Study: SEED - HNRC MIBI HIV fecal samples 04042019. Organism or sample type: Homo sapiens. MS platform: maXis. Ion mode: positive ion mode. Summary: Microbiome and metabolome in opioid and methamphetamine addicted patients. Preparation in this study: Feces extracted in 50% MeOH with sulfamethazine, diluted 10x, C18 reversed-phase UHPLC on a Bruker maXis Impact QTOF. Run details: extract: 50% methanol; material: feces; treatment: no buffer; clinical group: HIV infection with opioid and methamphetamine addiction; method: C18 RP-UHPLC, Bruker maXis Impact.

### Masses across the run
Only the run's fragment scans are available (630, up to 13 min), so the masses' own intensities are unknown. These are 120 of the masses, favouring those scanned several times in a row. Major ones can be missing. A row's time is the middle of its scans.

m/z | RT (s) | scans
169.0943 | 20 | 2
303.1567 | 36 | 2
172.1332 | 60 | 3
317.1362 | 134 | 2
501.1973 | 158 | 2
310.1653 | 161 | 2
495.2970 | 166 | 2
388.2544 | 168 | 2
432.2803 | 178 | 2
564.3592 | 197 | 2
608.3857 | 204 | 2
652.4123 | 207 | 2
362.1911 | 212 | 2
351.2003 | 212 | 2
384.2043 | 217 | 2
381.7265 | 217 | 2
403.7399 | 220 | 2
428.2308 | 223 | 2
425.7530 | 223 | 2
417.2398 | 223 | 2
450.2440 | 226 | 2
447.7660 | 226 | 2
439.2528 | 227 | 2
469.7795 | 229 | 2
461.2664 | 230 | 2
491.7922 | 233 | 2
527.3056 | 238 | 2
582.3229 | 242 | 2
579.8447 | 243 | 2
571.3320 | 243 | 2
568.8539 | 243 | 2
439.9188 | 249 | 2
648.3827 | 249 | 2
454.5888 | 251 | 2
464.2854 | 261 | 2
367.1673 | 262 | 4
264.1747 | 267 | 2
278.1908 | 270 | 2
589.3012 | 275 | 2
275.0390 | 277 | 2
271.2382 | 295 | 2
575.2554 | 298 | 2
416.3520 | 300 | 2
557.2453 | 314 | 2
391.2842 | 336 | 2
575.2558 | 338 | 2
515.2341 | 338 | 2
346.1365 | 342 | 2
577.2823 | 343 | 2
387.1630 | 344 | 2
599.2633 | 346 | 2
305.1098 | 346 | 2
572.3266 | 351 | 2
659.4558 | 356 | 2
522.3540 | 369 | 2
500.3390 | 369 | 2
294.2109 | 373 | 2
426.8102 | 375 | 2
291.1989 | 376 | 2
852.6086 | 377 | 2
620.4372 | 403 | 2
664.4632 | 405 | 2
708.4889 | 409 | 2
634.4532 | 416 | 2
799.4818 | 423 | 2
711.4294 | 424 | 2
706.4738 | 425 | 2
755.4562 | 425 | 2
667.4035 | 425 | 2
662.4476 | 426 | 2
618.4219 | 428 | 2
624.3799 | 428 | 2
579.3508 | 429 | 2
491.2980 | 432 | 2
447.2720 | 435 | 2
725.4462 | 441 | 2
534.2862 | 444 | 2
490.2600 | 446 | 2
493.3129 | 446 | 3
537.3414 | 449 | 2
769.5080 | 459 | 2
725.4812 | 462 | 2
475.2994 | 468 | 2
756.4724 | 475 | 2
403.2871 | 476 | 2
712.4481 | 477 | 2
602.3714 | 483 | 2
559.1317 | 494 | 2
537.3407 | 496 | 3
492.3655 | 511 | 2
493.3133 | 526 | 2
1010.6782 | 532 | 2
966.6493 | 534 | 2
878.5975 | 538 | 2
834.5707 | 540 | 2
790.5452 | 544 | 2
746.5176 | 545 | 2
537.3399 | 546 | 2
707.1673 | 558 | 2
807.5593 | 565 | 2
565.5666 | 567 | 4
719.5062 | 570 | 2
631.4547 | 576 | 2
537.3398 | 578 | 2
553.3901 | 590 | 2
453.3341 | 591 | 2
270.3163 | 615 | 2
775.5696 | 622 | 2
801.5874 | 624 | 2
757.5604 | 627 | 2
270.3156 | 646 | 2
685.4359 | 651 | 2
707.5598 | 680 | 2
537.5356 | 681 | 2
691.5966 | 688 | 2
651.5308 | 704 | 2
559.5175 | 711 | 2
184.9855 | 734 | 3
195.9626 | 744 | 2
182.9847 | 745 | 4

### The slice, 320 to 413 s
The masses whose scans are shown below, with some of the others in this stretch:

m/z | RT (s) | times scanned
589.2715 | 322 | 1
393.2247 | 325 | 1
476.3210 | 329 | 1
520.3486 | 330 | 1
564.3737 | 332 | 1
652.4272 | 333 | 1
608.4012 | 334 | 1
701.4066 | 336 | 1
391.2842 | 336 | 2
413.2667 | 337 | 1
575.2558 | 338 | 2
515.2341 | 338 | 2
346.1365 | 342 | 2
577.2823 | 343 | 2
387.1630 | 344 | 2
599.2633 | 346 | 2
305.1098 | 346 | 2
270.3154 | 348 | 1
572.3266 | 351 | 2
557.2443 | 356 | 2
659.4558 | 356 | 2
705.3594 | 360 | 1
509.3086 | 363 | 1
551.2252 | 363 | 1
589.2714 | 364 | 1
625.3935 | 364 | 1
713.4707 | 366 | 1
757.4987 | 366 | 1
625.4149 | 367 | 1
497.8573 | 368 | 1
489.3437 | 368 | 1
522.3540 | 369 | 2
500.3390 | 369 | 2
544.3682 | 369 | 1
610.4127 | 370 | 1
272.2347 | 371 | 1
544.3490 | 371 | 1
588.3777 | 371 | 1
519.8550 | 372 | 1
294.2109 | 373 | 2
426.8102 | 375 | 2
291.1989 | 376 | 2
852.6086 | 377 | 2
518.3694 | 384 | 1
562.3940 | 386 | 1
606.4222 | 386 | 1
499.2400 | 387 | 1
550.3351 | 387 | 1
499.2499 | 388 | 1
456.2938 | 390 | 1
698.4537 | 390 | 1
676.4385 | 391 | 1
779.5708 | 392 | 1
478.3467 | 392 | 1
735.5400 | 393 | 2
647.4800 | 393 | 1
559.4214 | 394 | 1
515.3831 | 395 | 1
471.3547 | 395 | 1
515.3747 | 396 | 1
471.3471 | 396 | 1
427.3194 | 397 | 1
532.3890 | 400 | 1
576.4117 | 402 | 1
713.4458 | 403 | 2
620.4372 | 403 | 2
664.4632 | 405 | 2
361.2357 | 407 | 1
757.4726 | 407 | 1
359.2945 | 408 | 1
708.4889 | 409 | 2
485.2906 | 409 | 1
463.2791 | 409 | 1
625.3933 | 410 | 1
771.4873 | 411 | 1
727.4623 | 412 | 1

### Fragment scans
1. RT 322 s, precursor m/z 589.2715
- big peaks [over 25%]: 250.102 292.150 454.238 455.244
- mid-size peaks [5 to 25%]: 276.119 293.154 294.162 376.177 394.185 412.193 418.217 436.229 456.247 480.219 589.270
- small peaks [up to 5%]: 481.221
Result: Assigned product ions: 480.219 C28H31FNO5+, 292.150 C20H19FN+, 250.102 C17H13FN+. C34H38FN2O6+; most likely C34H37FN2O6 as [M+H]+. No structure assigned.
Candidates for C34H37FN2O6 [M+H]+, with the chance of each:
  COC(=O)CC(O)CC(O)CCn1c(-c2ccc(F)cc2)c(-c2ccccc2)c(C(=O)Nc2ccc(O)cc2)c1C(C)C (in silico) (0.06)
  COC(=O)CC(O)CC(O)CCn1c(-c2ccc(F)cc2)c(-c2ccccc2)c(C(=O)Nc2ccccc2O)c1C(C)C (in silico) (0.06)
  not listed (0.88)

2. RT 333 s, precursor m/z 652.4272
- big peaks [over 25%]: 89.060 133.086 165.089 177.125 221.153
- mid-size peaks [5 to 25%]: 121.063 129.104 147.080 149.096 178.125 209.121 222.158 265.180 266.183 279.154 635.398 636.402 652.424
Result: Losses from the precursor: NH3 to 635.398. C32H62NO12+; most likely C32H58O12 as [M+NH4]+. No structure assigned. A better scan would help confirm this.
Candidates for C32H58O12 [M+NH4]+, with the chance of each:
  CC(C)(C)c1ccc(OCCOCCOCCOCCOCCOCCOCCOCCOCCOCCOCCO)cc1 (in silico) (0.14)
  not listed (0.86)

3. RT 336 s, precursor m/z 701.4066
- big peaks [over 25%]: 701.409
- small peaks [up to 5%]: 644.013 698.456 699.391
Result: Best ion formula, uncertain: C34H62NaO13+. This ion alone may not settle the call.

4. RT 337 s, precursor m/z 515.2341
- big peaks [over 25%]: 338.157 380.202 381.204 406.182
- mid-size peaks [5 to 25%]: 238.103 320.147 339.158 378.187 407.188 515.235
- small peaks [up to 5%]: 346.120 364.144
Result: Assigned ions: 406.182 C25H25FNO3+, 380.202 C24H27FNO2+, 238.103 C16H13FN+. C31H32FN2O4+; most likely C31H31FN2O4 as [M+H]+. No structure assigned.
Candidates for C31H31FN2O4 [M+H]+, with the chance of each:
  CC(C)c1c(C(=O)Nc2ccc(O)cc2)c(-c2ccccc2)c(-c2ccc(F)cc2)n1CCCCC(=O)O (in silico) (0.16)
  not listed (0.84)

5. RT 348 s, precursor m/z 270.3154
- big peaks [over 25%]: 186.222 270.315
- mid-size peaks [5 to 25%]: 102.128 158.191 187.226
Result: The ion is C18H40N+. A better scan would help confirm this.

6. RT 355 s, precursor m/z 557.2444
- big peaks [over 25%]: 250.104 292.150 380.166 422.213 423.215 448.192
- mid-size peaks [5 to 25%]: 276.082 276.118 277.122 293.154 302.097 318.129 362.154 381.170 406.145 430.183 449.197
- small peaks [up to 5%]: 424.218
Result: Fragment formulas: 448.192 C27H27FNO4+, 422.213 C26H29FNO3+, 292.150 C20H19FN+. [M+H]+ of C33H33FN2O5; a weak lead is O-Hydroxyatorvastatin lactone, CC(C)c1c(C(=O)Nc2ccccc2O)c(-c2ccccc2)c(-c2ccc(F)cc2)n1CCC1CC(O)CC(=O)O1 or something close to it. Likely class: Pyrroles.
Candidates for C33H33FN2O5 [M+H]+, with the chance of each:
  O-Hydroxyatorvastatin lactone, CC(C)c1c(C(=O)Nc2ccccc2O)c(-c2ccccc2)c(-c2ccc(F)cc2)n1CCC1CC(O)CC(=O)O1 (0.14)
  P-Hydroxyatorvastatin lactone, CC(C)c1c(C(=O)Nc2ccc(O)cc2)c(-c2ccccc2)c(-c2ccc(F)cc2)n1CCC1CC(O)CC(=O)O1 (0.09)
  not listed (0.77)

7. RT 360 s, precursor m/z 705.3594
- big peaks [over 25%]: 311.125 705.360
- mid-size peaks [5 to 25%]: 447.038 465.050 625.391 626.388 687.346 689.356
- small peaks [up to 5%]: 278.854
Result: Losses from the precursor: H2O to 687.346, HPO3 to 625.391. Tentative formulas, best first: C32H59NaO13P+, score 0.28.

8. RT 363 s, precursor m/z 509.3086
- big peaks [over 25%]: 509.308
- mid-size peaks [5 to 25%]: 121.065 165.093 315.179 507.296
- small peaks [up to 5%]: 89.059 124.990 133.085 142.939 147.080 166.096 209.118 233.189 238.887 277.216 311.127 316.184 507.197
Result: Best ion formula, uncertain: C26H46NaO8+. This ion alone may not settle the call.

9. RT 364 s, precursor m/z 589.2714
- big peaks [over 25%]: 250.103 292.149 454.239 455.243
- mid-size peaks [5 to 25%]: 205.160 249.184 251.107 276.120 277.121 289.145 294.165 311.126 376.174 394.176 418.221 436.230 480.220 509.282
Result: Assigned product ions: 454.239 C27H33FNO4+, 311.126 C19H19O4+, 292.149 C20H19FN+, 250.103 C17H13FN+. C34H38FN2O6+; most likely C34H37FN2O6 as [M+H]+. No structure assigned.
Candidates for C34H37FN2O6 [M+H]+, with the chance of each:
  COC(=O)CC(O)CC(O)CCn1c(-c2ccc(F)cc2)c(-c2ccccc2)c(C(=O)Nc2ccc(O)cc2)c1C(C)C (in silico) (0.06)
  COC(=O)CC(O)CC(O)CCn1c(-c2ccc(F)cc2)c(-c2ccccc2)c(C(=O)Nc2ccccc2O)c1C(C)C (in silico) (0.06)
  not listed (0.88)

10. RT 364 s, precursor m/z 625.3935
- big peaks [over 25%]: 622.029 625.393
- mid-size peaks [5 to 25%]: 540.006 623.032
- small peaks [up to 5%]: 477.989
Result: Best ion formula, uncertain: C34H57O10+. The call may need more than this one scan. Much of the strong signal is not assigned to this ion.

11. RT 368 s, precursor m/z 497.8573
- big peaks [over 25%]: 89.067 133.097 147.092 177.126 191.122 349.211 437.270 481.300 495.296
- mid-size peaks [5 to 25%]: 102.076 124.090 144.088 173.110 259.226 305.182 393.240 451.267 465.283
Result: By mass alone: 147.092 C9H11N2+, 133.097 C5H13N2O2+.

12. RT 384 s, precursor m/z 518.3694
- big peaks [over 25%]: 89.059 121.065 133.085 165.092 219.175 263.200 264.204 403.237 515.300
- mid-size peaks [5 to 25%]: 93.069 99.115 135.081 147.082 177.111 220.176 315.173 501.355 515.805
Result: Best ion formula, uncertain: C27H52NO8+. A better scan would help confirm this.

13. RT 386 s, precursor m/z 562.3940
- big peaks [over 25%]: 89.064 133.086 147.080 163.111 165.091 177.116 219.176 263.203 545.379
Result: The ion is C29H56NO9+. A better scan would help confirm this.

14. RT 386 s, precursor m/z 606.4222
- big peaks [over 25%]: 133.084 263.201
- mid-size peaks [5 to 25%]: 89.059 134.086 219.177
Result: Fragments: 263.201 C17H27O2+, 89.059 C4H9O2+. Best ion formula, uncertain: C31H60NO10+. Likely class: Phenol ethers.

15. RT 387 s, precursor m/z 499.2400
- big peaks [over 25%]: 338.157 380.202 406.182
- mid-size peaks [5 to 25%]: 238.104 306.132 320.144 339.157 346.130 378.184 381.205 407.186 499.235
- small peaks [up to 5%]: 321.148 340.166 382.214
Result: Fragments: 406.182 C25H25FNO3+, 380.202 C24H27FNO2+, 378.184 C27H24NO+. Likely CC(C)c1c(C(=O)Nc2ccccc2)c(-c2ccccc2)c(-c2ccc(F)cc2)n1CCCCC(=O)O (C31H31FN2O3, [M+H]+). Likely class: Pyrroles.
Candidates for C31H31FN2O3 [M+H]+, with the chance of each:
  CC(C)c1c(C(=O)Nc2ccccc2)c(-c2ccccc2)c(-c2ccc(F)cc2)n1CCCCC(=O)O (0.74)
  not listed (0.26)

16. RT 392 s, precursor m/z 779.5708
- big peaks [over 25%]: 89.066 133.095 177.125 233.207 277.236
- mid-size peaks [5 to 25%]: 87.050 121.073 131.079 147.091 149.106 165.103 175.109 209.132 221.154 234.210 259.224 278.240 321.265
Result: By mass alone: 149.106 C9H13N2+.

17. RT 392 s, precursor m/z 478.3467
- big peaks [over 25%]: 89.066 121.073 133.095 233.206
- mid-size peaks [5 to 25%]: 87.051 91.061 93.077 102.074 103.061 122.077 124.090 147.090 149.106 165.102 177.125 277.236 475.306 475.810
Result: By mass alone: 165.102 C9H13N2O+.

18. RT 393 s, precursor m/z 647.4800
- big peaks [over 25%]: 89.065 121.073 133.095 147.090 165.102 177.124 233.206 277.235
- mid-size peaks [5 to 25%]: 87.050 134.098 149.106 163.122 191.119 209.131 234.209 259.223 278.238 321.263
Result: By mass alone: 165.102 C9H13N2O+, 163.122 C10H15N2+.

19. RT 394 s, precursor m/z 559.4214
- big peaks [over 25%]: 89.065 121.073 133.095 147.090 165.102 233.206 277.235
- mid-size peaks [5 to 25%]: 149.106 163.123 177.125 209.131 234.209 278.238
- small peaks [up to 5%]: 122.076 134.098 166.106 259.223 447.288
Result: By mass alone: 165.102 C9H13N2O+, 163.123 C10H15N2+.

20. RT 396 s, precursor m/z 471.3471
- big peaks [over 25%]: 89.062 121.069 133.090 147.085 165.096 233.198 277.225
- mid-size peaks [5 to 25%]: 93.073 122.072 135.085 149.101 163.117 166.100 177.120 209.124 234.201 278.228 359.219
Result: The ion is C30H47O4+. A better scan would help confirm this. Much of the strong signal is not assigned to this ion.

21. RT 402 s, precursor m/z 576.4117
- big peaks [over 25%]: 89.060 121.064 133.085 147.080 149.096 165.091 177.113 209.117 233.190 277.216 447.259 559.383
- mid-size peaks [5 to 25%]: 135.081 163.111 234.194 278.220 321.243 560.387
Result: Losses from the precursor: NH3 to 559.383. Assigned product ions: 277.216 C18H29O2+, 233.190 C16H25O+, 165.091 C10H13O2+, 133.085 C6H13O3+, 121.064 C8H9O+, 89.060 C4H9O2+. Tentatively Anapoe-X-114, CC(C)(C)CC(C)(C)c1ccc(OCCOCCOCCOCCOCCOCCOCCOCCO)cc1 (C30H54O9, [M+NH4]+).
Candidates for C30H54O9 [M+NH4]+, with the chance of each:
  Anapoe-X-114, CC(C)(C)CC(C)(C)c1ccc(OCCOCCOCCOCCOCCOCCOCCOCCO)cc1 (0.58)
  not listed (0.42)

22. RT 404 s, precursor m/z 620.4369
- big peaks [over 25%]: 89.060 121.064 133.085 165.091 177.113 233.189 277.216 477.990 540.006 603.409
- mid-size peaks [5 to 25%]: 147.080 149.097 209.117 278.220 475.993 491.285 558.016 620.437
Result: Losses from the precursor: NH3 to 603.409. Assigned ions: 277.216 C18H29O2+, 233.189 C16H25O+, 133.085 C6H13O3+. Tentatively Igepal CA, CC(C)(C)CC(C)(C)c1ccc(OCCOCCOCCOCCOCCOCCOCCOCCOCCO)cc1 (C32H58O10, [M+NH4]+). Likely class: Benzene and substituted derivatives.
Candidates for C32H58O10 [M+NH4]+, with the chance of each:
  Igepal CA, CC(C)(C)CC(C)(C)c1ccc(OCCOCCOCCOCCOCCOCCOCCOCCOCCO)cc1 (0.51)
  CCCCCCCCc1ccc(OCCOCCOCCOCCOCCOCCOCCOCCOCCO)cc1 (0.13)
  CC(C)CCCCCc1ccc(OCCOCCOCCOCCOCCOCCOCCOCCOCCO)cc1 (0.04)
  not listed (0.32)

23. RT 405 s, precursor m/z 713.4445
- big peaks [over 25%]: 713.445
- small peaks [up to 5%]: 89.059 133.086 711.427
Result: C36H66NaO12+; most likely C36H66O12 as [M+Na]+. No structure assigned. This ion alone may not settle the call.

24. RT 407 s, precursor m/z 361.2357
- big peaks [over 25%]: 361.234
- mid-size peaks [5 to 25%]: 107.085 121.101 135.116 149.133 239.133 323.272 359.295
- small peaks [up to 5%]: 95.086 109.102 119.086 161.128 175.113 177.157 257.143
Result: Best ion formula, uncertain: C20H34NaO4+. A better scan would help confirm this.

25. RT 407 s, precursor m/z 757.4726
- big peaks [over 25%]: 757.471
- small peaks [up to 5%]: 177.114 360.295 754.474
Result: Best ion formula, uncertain: C38H70NaO13+. This ion alone may not settle the call.

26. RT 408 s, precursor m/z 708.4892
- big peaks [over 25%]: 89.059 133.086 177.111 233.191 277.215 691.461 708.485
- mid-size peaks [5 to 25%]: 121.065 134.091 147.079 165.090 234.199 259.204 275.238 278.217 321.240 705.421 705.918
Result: Losses from the precursor: NH3 to 691.461. Assigned product ions: 277.215 C18H29O2+, 133.086 C6H13O3+. C36H70NO12+; most likely C36H66O12 as [M+NH4]+. No structure assigned.
Candidates for C36H66O12 [M+NH4]+, with the chance of each:
  Octoxynol-11, CC(C)(C)CC(C)(C)c1ccc(OCCOCCOCCOCCOCCOCCOCCOCCOCCOCCOCCO)cc1 (0.44)
  CCCCCCCCc1ccc(OCCOCCOCCOCCOCCOCCOCCOCCOCCOCCOCCO)cc1 (0.20)
  not listed (0.36)

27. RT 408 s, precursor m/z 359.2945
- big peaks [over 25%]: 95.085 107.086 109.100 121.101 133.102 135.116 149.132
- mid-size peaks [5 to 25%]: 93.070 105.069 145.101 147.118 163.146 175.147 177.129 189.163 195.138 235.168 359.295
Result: Assigned ions: 149.132 C11H17+, 135.116 C10H15+, 121.101 C9H13+, 107.086 C8H11+. Tentatively Lithocholic acid, CC(CCC(=O)O)C1CCC2C3CCC4CC(O)CCC4(C)C3CCC12C (C24H40O3, [M+H-H2O]+). Likely class: Steroids and steroid derivatives.
Candidates for C24H40O3 [M+H-H2O]+, with the chance of each:
  Lithocholic acid, CC(CCC(=O)O)C1CCC2C3CCC4CC(O)CCC4(C)C3CCC12C (0.59)
  CC(CCC(=O)O)C1CCC2C3CCC4CCCC(O)C4(C)C3CCC12C (0.04)
  7alpha-Hydroxy-5beta-cholan-24-oic Acid, CC(CCC(=O)O)C1CCC2C3C(O)CC4CCCCC4(C)C3CCC12C (0.03)
  not listed (0.34)

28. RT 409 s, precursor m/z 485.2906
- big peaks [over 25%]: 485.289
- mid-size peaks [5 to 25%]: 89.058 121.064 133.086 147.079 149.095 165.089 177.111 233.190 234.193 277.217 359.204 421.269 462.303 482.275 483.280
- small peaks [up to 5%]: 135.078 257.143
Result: By mass alone: 149.095 C10H13O+, 133.086 C6H13O3+, 121.064 C8H9O+.

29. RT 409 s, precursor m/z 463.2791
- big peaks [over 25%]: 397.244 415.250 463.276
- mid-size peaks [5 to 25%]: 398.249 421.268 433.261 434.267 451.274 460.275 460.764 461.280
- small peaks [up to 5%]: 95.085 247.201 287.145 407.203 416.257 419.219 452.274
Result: Losses from the precursor: C2H2O to 421.268. By mass alone: 95.085 C7H11+.

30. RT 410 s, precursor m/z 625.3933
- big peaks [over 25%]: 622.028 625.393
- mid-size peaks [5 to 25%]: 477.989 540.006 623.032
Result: The ion is C32H58NaO10+. This ion alone may not settle the call. Much of the strong signal is not assigned to this ion.

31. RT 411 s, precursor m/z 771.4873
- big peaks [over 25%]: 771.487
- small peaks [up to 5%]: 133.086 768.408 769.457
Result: Best ion formula, uncertain: C39H72NaO13+. This ion alone may not settle the call.

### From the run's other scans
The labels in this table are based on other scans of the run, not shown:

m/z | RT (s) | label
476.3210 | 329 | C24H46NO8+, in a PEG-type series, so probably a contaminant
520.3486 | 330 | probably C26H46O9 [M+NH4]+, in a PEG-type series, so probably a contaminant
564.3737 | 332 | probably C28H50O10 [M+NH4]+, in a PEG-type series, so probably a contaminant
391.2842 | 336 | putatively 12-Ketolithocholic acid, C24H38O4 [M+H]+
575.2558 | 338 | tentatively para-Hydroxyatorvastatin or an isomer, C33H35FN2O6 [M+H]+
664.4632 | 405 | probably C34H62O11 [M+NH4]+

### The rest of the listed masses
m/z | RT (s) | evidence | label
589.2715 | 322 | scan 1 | probably C34H37FN2O6 [M+H]+
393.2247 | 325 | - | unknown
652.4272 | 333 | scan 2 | probably C32H58O12 [M+NH4]+, in a PEG-type series, so probably a contaminant
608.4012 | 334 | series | likely a PEG-type polymer or detergent, one of a series 44.026 Da apart in neutral mass
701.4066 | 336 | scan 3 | tentatively C34H62NaO13+
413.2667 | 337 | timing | probably [M+Na]+ of the molecule that gives 391.2842 (putatively 12-Ketolithocholic acid)
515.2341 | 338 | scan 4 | probably C31H31FN2O4 [M+H]+
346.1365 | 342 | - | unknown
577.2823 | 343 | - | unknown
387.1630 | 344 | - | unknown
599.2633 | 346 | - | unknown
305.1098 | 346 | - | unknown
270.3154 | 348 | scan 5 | probably C18H40N+
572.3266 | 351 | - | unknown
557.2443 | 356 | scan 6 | tentatively O-Hydroxyatorvastatin lactone or an isomer, C33H33FN2O5 [M+H]+
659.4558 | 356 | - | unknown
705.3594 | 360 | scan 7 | unknown
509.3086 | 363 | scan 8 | tentatively C26H46NaO8+
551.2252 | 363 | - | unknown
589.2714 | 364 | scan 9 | probably C34H37FN2O6 [M+H]+
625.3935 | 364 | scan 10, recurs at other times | tentatively C34H57O10+ (the spectrum may be mixed) (perhaps background, or a peak's tail)
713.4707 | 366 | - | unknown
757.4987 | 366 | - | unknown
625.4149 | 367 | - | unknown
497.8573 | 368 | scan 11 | unknown
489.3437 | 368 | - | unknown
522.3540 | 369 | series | likely a PEG-type polymer or detergent, one of a series 44.026 Da apart in neutral mass
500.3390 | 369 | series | likely a PEG-type polymer or detergent, one of a series 44.026 Da apart in neutral mass
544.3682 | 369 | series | likely a PEG-type polymer or detergent, one of a series 44.026 Da apart in neutral mass
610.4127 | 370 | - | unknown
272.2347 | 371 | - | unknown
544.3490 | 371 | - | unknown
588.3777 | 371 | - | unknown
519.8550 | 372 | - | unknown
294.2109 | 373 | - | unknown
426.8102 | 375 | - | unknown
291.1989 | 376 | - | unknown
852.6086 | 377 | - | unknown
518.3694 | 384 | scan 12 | tentatively C27H52NO8+
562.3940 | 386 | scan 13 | probably C29H56NO9+
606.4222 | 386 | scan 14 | tentatively C31H60NO10+
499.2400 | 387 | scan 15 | likely CC(C)c1c(C(=O)Nc2ccccc2)c(-c2ccccc2)c(-c2ccc(F)cc2)n1CCCCC(=O)O, C31H31FN2O3 [M+H]+
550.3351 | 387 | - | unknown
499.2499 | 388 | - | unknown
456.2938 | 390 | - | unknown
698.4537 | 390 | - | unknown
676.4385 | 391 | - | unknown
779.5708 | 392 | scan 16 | unknown
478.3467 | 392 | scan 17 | unknown
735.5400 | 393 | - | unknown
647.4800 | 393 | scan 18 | unknown
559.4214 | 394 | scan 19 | unknown
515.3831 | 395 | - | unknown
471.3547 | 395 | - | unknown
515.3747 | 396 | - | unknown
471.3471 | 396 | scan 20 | probably C30H47O4+ (the spectrum may be mixed)
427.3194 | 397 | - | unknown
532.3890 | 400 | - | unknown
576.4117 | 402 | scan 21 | tentatively Anapoe-X-114, C30H54O9 [M+NH4]+, usually a lab contaminant
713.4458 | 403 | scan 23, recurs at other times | probably C36H66O12 [M+Na]+ (perhaps background, or a peak's tail)
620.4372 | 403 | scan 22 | tentatively Igepal CA, C32H58O10 [M+NH4]+, usually a lab contaminant
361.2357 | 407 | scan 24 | tentatively C20H34NaO4+
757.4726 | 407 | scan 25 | tentatively C38H70NaO13+
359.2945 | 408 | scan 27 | tentatively Lithocholic acid, C24H40O3 [M+H-H2O]+
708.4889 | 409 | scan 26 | probably C36H66O12 [M+NH4]+
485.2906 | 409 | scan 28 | unknown
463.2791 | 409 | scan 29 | unknown
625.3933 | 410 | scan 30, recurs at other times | probably C32H58NaO10+ (the spectrum may be mixed) (perhaps background, or a peak's tail)
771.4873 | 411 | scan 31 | tentatively C39H72NaO13+
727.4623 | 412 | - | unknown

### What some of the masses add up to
- At 336 s, 2 masses probably come from one molecule, putatively 12-Ketolithocholic acid (C24H38O4): 391.2842 [M+H]+ and 413.2667 [M+Na]+.